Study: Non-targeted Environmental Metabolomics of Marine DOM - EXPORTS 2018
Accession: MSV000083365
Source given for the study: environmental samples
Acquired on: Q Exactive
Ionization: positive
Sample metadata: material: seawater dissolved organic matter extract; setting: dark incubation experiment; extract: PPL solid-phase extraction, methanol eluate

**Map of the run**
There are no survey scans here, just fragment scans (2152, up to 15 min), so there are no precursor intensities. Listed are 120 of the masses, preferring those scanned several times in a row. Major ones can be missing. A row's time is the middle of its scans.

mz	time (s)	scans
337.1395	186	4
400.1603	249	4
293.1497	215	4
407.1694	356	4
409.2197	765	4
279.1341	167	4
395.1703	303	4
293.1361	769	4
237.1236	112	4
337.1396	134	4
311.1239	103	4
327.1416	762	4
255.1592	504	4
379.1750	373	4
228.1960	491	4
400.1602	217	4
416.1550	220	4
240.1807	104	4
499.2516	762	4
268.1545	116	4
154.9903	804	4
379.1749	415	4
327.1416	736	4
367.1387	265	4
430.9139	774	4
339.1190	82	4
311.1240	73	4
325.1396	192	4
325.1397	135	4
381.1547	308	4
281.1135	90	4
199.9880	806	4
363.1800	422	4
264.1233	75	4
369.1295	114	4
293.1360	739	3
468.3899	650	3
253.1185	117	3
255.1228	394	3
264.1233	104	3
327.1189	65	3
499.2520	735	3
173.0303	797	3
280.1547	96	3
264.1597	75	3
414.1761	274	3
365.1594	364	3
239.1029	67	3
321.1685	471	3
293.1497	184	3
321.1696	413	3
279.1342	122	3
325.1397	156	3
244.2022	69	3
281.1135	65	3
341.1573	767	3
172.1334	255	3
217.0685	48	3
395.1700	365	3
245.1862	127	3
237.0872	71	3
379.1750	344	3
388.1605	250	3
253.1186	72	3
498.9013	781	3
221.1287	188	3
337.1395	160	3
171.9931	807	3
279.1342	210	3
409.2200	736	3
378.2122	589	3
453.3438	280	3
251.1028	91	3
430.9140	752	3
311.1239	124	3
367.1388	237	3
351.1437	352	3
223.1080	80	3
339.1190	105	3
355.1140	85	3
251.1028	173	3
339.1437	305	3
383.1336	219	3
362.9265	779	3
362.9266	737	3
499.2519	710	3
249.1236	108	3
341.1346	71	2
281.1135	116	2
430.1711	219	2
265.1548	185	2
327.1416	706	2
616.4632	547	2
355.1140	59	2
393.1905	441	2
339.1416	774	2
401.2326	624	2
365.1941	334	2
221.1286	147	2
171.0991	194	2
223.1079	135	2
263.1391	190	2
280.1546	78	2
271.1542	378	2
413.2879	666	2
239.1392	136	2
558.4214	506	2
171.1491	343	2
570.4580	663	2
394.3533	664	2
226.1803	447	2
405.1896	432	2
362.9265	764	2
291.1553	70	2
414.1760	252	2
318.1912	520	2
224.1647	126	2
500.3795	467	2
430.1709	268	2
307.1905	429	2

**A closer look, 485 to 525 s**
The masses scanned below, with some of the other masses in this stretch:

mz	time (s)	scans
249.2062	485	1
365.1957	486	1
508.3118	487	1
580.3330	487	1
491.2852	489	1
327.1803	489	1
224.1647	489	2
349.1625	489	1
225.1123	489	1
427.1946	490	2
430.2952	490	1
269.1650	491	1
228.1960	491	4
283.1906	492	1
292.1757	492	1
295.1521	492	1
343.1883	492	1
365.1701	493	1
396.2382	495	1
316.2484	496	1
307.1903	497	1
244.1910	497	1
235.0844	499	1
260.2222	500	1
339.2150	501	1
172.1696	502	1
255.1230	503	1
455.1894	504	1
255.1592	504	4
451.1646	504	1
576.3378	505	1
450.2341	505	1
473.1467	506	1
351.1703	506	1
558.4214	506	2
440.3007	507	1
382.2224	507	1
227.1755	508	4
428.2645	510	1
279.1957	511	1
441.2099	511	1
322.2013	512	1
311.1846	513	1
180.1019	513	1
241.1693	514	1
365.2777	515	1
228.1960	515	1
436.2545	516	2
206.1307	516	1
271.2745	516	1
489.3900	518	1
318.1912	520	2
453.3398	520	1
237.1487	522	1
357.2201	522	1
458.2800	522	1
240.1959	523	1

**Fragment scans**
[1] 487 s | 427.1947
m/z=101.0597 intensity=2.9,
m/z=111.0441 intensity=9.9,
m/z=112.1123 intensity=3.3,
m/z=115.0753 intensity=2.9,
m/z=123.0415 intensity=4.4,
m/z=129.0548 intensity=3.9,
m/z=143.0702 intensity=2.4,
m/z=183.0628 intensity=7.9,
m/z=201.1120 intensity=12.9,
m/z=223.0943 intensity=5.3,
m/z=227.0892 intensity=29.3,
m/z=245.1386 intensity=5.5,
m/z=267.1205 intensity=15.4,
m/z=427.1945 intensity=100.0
C19H32NaO9+; most likely C19H32O9 as [M+Na]+. No structure assigned.

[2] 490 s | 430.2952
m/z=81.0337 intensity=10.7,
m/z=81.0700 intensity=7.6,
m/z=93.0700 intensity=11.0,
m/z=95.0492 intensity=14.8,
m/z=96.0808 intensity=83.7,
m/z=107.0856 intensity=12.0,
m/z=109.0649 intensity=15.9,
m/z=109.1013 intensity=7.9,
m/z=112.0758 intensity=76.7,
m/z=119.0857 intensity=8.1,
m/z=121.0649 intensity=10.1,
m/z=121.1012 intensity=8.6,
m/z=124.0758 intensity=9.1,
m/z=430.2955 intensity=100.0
Composition C26H40NO4+; not identified further.

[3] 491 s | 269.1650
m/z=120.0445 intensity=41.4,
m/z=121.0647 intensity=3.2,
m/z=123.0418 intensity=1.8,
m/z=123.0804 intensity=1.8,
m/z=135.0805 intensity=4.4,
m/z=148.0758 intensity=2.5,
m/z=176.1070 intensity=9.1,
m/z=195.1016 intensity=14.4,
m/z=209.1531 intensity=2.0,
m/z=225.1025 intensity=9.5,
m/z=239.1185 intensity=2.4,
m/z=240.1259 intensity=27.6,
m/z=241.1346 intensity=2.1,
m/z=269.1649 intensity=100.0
C17H21N2O+; most likely C17H20N2O as [M+H]+. No structure assigned. Likely class: Benzene and substituted derivatives.

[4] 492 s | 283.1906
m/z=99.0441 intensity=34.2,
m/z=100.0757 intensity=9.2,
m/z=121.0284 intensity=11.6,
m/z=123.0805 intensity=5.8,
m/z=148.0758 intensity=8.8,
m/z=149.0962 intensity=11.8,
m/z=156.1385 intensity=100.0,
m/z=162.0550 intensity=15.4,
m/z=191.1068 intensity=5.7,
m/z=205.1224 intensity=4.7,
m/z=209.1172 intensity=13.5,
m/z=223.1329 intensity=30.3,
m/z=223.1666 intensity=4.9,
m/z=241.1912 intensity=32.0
Tentative composition C16H27O4+.

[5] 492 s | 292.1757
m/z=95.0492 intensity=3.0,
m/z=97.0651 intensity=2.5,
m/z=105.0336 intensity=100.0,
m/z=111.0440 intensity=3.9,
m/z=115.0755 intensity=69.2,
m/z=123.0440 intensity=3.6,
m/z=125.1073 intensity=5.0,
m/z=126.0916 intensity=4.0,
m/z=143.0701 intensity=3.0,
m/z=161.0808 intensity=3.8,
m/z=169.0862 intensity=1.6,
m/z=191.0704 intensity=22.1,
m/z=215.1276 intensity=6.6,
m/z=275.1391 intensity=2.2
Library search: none. Tentative formulas, best first: C13H26NO6+ 0.71. Low-mass fragments fit 115.0755 C6H11O2+.

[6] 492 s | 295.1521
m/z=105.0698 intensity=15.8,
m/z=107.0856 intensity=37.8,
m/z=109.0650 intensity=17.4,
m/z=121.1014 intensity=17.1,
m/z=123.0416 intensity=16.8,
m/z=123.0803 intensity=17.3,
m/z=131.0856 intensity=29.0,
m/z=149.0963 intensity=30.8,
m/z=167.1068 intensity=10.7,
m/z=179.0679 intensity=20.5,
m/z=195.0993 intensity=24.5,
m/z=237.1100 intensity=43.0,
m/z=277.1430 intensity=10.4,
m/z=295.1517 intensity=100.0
Composition C14H24NaO5+; not identified further. Another ion of the same compound would help confirm this.

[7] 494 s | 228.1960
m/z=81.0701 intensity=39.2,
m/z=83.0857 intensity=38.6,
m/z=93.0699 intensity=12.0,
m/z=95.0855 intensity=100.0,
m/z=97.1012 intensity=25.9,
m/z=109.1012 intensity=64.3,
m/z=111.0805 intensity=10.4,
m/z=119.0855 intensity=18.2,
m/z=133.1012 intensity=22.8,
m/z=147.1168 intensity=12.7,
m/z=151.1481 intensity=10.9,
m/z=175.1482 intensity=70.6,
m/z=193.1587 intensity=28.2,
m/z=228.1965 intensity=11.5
Composition C13H26NO2+; not identified further.

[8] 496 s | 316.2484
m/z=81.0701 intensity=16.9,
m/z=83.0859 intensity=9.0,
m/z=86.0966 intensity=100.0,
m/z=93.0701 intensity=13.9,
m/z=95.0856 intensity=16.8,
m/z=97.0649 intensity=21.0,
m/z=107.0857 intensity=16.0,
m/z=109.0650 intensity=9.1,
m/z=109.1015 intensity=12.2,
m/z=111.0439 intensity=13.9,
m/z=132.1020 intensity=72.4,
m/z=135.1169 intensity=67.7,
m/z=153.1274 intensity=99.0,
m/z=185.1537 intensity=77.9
Tentative composition C17H34NO4+.

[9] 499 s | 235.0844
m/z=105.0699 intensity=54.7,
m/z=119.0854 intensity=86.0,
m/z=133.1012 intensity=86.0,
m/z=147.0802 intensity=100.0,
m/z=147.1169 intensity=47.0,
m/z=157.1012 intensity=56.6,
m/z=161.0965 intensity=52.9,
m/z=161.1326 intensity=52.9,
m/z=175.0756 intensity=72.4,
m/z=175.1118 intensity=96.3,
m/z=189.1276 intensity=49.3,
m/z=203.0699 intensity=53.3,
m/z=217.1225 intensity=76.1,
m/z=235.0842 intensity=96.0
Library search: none. No confident formula. Low-mass fragments fit 119.0854 C9H11+, 105.0699 C8H9+.

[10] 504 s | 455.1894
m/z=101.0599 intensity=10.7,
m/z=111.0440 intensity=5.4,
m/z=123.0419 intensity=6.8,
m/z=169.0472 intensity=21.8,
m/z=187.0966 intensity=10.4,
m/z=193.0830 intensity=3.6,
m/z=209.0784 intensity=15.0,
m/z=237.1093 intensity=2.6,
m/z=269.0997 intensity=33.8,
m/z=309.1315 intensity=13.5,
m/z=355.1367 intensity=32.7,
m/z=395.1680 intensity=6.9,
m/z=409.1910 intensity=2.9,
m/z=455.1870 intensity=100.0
C20H32NaO10+; most likely C20H32O10 as [M+Na]+. No structure assigned. Another ion of the same compound would help confirm this.

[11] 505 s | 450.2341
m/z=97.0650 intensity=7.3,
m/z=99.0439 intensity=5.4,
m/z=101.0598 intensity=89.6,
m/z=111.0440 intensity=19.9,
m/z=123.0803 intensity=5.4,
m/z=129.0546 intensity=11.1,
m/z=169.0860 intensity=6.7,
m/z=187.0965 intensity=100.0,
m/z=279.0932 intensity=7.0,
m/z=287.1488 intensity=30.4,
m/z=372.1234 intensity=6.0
Appears at about the same time as scan 10, and the two masses fit one molecule, C20H32O10, as [M+Na]+ there and [M+NH4]+ here. That would make the ion C20H36NO10+.

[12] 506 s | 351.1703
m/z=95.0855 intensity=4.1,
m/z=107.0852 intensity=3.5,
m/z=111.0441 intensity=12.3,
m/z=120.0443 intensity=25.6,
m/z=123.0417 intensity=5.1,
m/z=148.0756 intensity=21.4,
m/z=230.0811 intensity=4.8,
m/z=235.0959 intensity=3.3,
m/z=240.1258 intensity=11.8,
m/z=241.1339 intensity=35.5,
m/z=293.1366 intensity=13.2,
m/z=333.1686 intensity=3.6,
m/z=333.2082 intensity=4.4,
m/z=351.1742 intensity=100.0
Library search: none. Tentative formulas, best first: C21H23N2O3+ 0.79. The first would be C21H22N2O3 as [M+H]+. Low-mass fragments fit 111.0441 C6H7O2+, 107.0852 C8H11+, 95.0855 C7H11+.

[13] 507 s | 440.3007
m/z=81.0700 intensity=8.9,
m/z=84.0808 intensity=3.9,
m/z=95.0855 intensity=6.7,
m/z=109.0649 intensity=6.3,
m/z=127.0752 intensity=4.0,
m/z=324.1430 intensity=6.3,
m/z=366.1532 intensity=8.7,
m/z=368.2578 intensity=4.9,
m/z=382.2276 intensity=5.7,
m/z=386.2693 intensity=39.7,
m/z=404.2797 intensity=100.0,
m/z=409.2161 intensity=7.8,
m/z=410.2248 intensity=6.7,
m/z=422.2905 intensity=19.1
Composition C24H42NO6+; not identified further.

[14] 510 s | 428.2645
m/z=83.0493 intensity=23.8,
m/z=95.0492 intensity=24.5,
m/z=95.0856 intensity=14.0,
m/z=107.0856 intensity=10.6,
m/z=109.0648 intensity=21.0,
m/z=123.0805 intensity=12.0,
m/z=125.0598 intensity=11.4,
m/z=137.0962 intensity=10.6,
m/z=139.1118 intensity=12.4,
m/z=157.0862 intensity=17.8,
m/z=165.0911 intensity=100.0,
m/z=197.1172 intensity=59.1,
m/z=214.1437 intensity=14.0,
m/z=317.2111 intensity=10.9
Composition C22H38NO7+; not identified further.

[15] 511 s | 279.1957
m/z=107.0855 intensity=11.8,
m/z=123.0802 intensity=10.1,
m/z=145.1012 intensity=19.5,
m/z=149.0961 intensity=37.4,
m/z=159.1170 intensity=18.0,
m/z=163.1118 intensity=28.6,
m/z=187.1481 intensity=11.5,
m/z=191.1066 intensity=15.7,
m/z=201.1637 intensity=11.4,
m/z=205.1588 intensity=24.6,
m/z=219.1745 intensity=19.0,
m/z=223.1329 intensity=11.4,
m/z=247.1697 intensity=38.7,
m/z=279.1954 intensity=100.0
Composition C17H27O3+; not identified further.

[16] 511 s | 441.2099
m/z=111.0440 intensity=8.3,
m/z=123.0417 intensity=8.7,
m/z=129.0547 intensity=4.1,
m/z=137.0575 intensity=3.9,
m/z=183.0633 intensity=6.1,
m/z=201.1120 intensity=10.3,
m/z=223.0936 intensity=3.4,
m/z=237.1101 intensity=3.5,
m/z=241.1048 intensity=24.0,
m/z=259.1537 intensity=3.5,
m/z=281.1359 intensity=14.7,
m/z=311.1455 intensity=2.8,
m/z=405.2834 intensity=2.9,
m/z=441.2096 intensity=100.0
C20H34NaO9+; most likely C20H34O9 as [M+Na]+. No structure assigned.

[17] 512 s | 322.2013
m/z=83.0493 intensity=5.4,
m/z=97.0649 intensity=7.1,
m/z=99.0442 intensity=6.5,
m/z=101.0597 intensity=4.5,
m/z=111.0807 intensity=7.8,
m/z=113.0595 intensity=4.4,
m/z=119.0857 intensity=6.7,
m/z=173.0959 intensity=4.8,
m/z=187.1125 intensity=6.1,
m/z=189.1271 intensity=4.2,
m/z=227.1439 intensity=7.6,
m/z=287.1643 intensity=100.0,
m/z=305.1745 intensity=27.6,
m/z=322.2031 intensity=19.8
C18H28NO4+; most likely C18H24O4 as [M+NH4]+. No structure assigned.
Ranked candidates for C18H24O4 [M+NH4]+:
  CC1=CC(=O)C(C)(CCC(=O)O)C2C3CC4CC12CC4(C)O3, p=0.14
  CC(C=CC1(O)C(C)=C(C2CC2)C(=O)CC1(C)C)=CC(=O)O, p=0.13
  C=CCC1=C(C)C(O)(C=CC(C)=CC(=O)O)C(C)(C)CC1=O, p=0.06
  CC12CCC34CC3(CC(=O)O)C(=O)CCC4C1(C)CCC2=O, p=0.06
  none of these, p=0.61

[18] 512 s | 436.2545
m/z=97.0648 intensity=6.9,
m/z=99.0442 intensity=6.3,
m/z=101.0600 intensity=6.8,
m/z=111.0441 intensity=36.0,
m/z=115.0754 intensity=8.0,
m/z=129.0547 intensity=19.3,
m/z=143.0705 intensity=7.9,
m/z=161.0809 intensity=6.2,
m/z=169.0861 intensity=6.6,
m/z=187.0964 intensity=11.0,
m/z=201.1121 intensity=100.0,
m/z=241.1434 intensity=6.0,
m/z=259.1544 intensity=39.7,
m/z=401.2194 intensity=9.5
Likely (AA-BD)2 linear, O=C(O)CCCCC(=O)OCCCCOC(=O)CCCCC(=O)OCCCCO or a close isomer (C20H34O9, [M+NH4]+).

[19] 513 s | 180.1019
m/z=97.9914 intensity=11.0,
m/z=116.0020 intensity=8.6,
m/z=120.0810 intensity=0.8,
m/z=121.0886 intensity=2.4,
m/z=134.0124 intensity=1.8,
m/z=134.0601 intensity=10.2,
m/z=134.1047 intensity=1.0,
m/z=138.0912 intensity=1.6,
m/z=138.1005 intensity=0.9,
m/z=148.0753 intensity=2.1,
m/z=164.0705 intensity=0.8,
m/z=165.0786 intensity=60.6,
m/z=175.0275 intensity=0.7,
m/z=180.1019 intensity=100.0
[M+H]+ of C10H13NO2; best candidate, uncertain: ethyl 4-(methylamino)benzoate, CCOC(=O)c1ccc(NC)cc1. Likely class: Benzene and substituted derivatives.
Ranked candidates for C10H13NO2 [M+H]+:
  ethyl 4-(methylamino)benzoate, CCOC(=O)c1ccc(NC)cc1, p=0.57
  methyl 4-(dimethylamino)benzoate, COC(=O)c1ccc(N(C)C)cc1, p=0.04
  none of these, p=0.39

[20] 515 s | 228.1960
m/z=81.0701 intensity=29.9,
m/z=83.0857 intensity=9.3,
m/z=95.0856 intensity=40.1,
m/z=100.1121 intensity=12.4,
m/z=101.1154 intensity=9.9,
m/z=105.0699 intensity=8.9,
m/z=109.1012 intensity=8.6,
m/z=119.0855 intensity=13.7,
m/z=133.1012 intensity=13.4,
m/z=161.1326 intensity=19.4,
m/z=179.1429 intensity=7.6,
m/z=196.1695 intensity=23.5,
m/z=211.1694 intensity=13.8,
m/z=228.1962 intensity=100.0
C13H26NO2+; most likely C13H25NO2 as [M+H]+. No structure assigned.

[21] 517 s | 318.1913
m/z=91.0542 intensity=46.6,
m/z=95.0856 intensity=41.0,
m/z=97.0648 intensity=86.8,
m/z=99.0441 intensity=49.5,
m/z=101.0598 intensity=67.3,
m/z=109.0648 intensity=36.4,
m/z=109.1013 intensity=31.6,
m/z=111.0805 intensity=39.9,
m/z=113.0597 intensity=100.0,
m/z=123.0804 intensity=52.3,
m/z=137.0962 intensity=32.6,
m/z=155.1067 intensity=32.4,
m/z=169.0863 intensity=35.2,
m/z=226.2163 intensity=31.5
Composition C15H28NO6+; not identified further.

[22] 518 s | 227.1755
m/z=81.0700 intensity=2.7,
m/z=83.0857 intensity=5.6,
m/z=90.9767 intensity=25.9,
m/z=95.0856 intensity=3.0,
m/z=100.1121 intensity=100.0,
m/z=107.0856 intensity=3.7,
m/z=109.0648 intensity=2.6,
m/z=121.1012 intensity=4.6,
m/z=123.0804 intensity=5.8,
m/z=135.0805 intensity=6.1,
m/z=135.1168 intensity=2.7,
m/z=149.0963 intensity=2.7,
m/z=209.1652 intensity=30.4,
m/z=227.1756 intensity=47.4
Composition C12H23N2O2+; not identified further.

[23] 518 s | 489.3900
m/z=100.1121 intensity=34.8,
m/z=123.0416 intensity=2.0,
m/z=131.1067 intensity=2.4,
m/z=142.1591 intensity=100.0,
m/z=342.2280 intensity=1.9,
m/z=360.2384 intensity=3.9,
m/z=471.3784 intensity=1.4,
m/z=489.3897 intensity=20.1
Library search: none. Tentative formulas, best first: C26H53N2O6+ 0.81. The first would be C26H52N2O6 as [M+H]+. Low-mass fragments fit 142.1591 C9H20N+, 100.1121 C6H14N+.

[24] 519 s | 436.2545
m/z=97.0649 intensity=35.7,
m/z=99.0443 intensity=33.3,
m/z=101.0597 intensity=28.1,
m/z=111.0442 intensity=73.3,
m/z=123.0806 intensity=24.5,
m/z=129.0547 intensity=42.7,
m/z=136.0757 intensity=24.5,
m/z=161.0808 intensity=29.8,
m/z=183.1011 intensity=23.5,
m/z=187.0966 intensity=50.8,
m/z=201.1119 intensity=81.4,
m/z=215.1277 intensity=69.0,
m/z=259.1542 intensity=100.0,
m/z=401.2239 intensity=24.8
Composition C20H38NO9+; not identified further.

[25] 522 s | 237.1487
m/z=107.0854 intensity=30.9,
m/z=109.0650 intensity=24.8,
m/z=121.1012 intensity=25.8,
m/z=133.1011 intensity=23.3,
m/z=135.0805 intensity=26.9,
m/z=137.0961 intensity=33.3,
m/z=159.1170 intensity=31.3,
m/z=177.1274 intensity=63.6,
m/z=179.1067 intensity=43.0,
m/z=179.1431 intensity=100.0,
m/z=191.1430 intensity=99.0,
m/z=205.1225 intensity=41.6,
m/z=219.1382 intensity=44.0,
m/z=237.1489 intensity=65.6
C14H21O3+; most likely C14H20O3 as [M+H]+. No structure assigned.

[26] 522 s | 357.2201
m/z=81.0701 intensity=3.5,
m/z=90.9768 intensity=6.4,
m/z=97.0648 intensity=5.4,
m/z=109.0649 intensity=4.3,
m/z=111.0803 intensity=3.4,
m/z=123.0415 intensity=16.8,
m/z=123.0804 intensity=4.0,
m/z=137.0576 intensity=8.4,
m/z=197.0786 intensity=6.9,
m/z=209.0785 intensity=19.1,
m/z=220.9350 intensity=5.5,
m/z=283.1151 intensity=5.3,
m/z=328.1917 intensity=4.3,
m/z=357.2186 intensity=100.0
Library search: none. No confident formula. Low-mass fragments fit 123.0804 C8H11O+, 111.0803 C7H11O+, 109.0649 C7H9O+, 97.0648 C6H9O+, 81.0701 C6H9+.

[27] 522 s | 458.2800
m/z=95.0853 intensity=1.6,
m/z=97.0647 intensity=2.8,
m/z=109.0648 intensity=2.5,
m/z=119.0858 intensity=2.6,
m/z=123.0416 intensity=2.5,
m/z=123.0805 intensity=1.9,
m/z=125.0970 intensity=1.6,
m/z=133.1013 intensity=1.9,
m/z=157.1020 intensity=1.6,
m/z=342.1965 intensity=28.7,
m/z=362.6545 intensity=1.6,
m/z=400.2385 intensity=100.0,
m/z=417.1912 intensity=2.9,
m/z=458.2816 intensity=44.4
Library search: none. Tentative formulas, best first: C29H36N3O2+ 0.67. The first would be C29H35N3O2 as [M+H]+.

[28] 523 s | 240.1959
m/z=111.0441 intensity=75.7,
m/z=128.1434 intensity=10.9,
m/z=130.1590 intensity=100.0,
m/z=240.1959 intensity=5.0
C14H26NO2+; most likely C14H25NO2 as [M+H]+. No structure assigned.
Ranked candidates for C14H25NO2 [M+H]+:
  [5-[(octylamino)methyl]furan-2-yl]methanol, CCCCCCCCNCc1ccc(CO)o1, p=0.45
  [5-[(dibutylamino)methyl]furan-2-yl]methanol, CCCCN(CCCC)Cc1ccc(CO)o1, p=0.24
  [5-[[bis(2-methylpropyl)amino]methyl]furan-2-yl]methanol, CC(C)CN(Cc1ccc(CO)o1)CC(C)C, p=0.04
  none of these, p=0.27

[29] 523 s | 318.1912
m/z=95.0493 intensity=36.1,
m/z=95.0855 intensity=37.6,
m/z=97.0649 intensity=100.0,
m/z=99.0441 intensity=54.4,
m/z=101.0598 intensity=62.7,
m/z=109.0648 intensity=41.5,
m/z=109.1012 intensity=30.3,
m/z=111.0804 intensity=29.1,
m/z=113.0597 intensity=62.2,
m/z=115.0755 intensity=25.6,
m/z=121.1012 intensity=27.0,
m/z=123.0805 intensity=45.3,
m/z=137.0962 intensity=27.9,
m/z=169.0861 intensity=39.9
Composition C15H28NO6+; not identified further.

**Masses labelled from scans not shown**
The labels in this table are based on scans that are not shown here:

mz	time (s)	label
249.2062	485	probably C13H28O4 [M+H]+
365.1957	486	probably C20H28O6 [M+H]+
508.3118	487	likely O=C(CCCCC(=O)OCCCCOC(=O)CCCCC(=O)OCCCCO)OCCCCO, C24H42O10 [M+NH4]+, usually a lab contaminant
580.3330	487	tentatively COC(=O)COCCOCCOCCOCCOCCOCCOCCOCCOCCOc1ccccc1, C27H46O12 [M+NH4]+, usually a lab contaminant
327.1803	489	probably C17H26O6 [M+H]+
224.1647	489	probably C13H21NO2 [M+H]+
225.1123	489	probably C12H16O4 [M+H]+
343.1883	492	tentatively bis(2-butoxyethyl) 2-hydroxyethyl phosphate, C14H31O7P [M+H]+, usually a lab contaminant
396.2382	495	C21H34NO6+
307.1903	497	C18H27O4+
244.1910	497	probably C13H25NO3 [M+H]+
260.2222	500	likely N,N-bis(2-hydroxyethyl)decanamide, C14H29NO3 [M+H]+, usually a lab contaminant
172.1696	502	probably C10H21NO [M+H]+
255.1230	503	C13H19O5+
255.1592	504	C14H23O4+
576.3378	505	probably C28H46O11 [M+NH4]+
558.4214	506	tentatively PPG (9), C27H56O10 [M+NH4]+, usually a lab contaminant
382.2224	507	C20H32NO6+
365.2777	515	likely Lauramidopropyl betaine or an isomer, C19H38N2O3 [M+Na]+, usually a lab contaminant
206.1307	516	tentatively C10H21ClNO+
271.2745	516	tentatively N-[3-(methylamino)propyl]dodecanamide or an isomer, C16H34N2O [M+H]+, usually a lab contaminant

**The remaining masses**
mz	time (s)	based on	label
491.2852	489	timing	probably [M+H]+ of the molecule that gives 508.3118 (C24H42O10), usually a lab contaminant
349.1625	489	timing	probably [M+Na]+ of the molecule that gives 327.1803 (C17H26O6)
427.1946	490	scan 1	probably C19H32O9 [M+Na]+
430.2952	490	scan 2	C26H40NO4+
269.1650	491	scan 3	probably C17H20N2O [M+H]+
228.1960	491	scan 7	C13H26NO2+
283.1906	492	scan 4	tentatively C16H27O4+
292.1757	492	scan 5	unassigned
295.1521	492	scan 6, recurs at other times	probably C14H24NaO5+ (perhaps background, or a peak's tail)
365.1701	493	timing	probably [M+Na]+ of the molecule that gives 343.1883 (tentatively bis(2-butoxyethyl) 2-hydroxyethyl phosphate), usually a lab contaminant
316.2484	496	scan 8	tentatively C17H34NO4+
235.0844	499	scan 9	unassigned
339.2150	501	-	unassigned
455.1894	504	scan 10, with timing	probably [M+Na]+ of the molecule that gives 450.2341 (C20H32O10)
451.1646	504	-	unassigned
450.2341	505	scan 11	probably C20H32O10 [M+NH4]+
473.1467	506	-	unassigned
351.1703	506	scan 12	unassigned
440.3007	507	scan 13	C24H42NO6+
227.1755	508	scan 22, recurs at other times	C12H23N2O2+ (perhaps background, or a peak's tail)
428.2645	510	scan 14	C22H38NO7+
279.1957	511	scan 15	C17H27O3+
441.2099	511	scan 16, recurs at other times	probably C20H34O9 [M+Na]+ (perhaps background, or a peak's tail)
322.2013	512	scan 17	probably C18H24O4 [M+NH4]+
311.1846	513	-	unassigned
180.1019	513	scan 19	tentatively ethyl 4-(methylamino)benzoate, C10H13NO2 [M+H]+
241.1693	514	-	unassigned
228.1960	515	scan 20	probably C13H25NO2 [M+H]+
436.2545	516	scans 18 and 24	likely (AA-BD)2 linear or an isomer, C20H34O9 [M+NH4]+, usually a lab contaminant
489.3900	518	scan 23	unassigned
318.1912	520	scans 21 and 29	C15H28NO6+
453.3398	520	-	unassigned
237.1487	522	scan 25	probably C14H20O3 [M+H]+
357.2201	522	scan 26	unassigned
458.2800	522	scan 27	unassigned
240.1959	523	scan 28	probably C14H25NO2 [M+H]+

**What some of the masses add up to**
- At 487 s, 2 masses probably come from one molecule, likely O=C(CCCCC(=O)OCCCCOC(=O)CCCCC(=O)OCCCCO)OCCCCO (C24H42O10), usually a lab contaminant: 508.3118 [M+NH4]+ and 491.2852 [M+H]+.
- At 489 s, 2 masses probably come from one molecule, C17H26O6: 327.1803 [M+H]+ and 349.1625 [M+Na]+.
- At 492 s, 2 masses probably come from one molecule, tentatively bis(2-butoxyethyl) 2-hydroxyethyl phosphate (C14H31O7P), usually a lab contaminant: 343.1883 [M+H]+ and 365.1701 [M+Na]+.
- At 505 s, 2 masses probably come from one molecule, C20H32O10: 450.2341 [M+NH4]+ and 455.1894 [M+Na]+.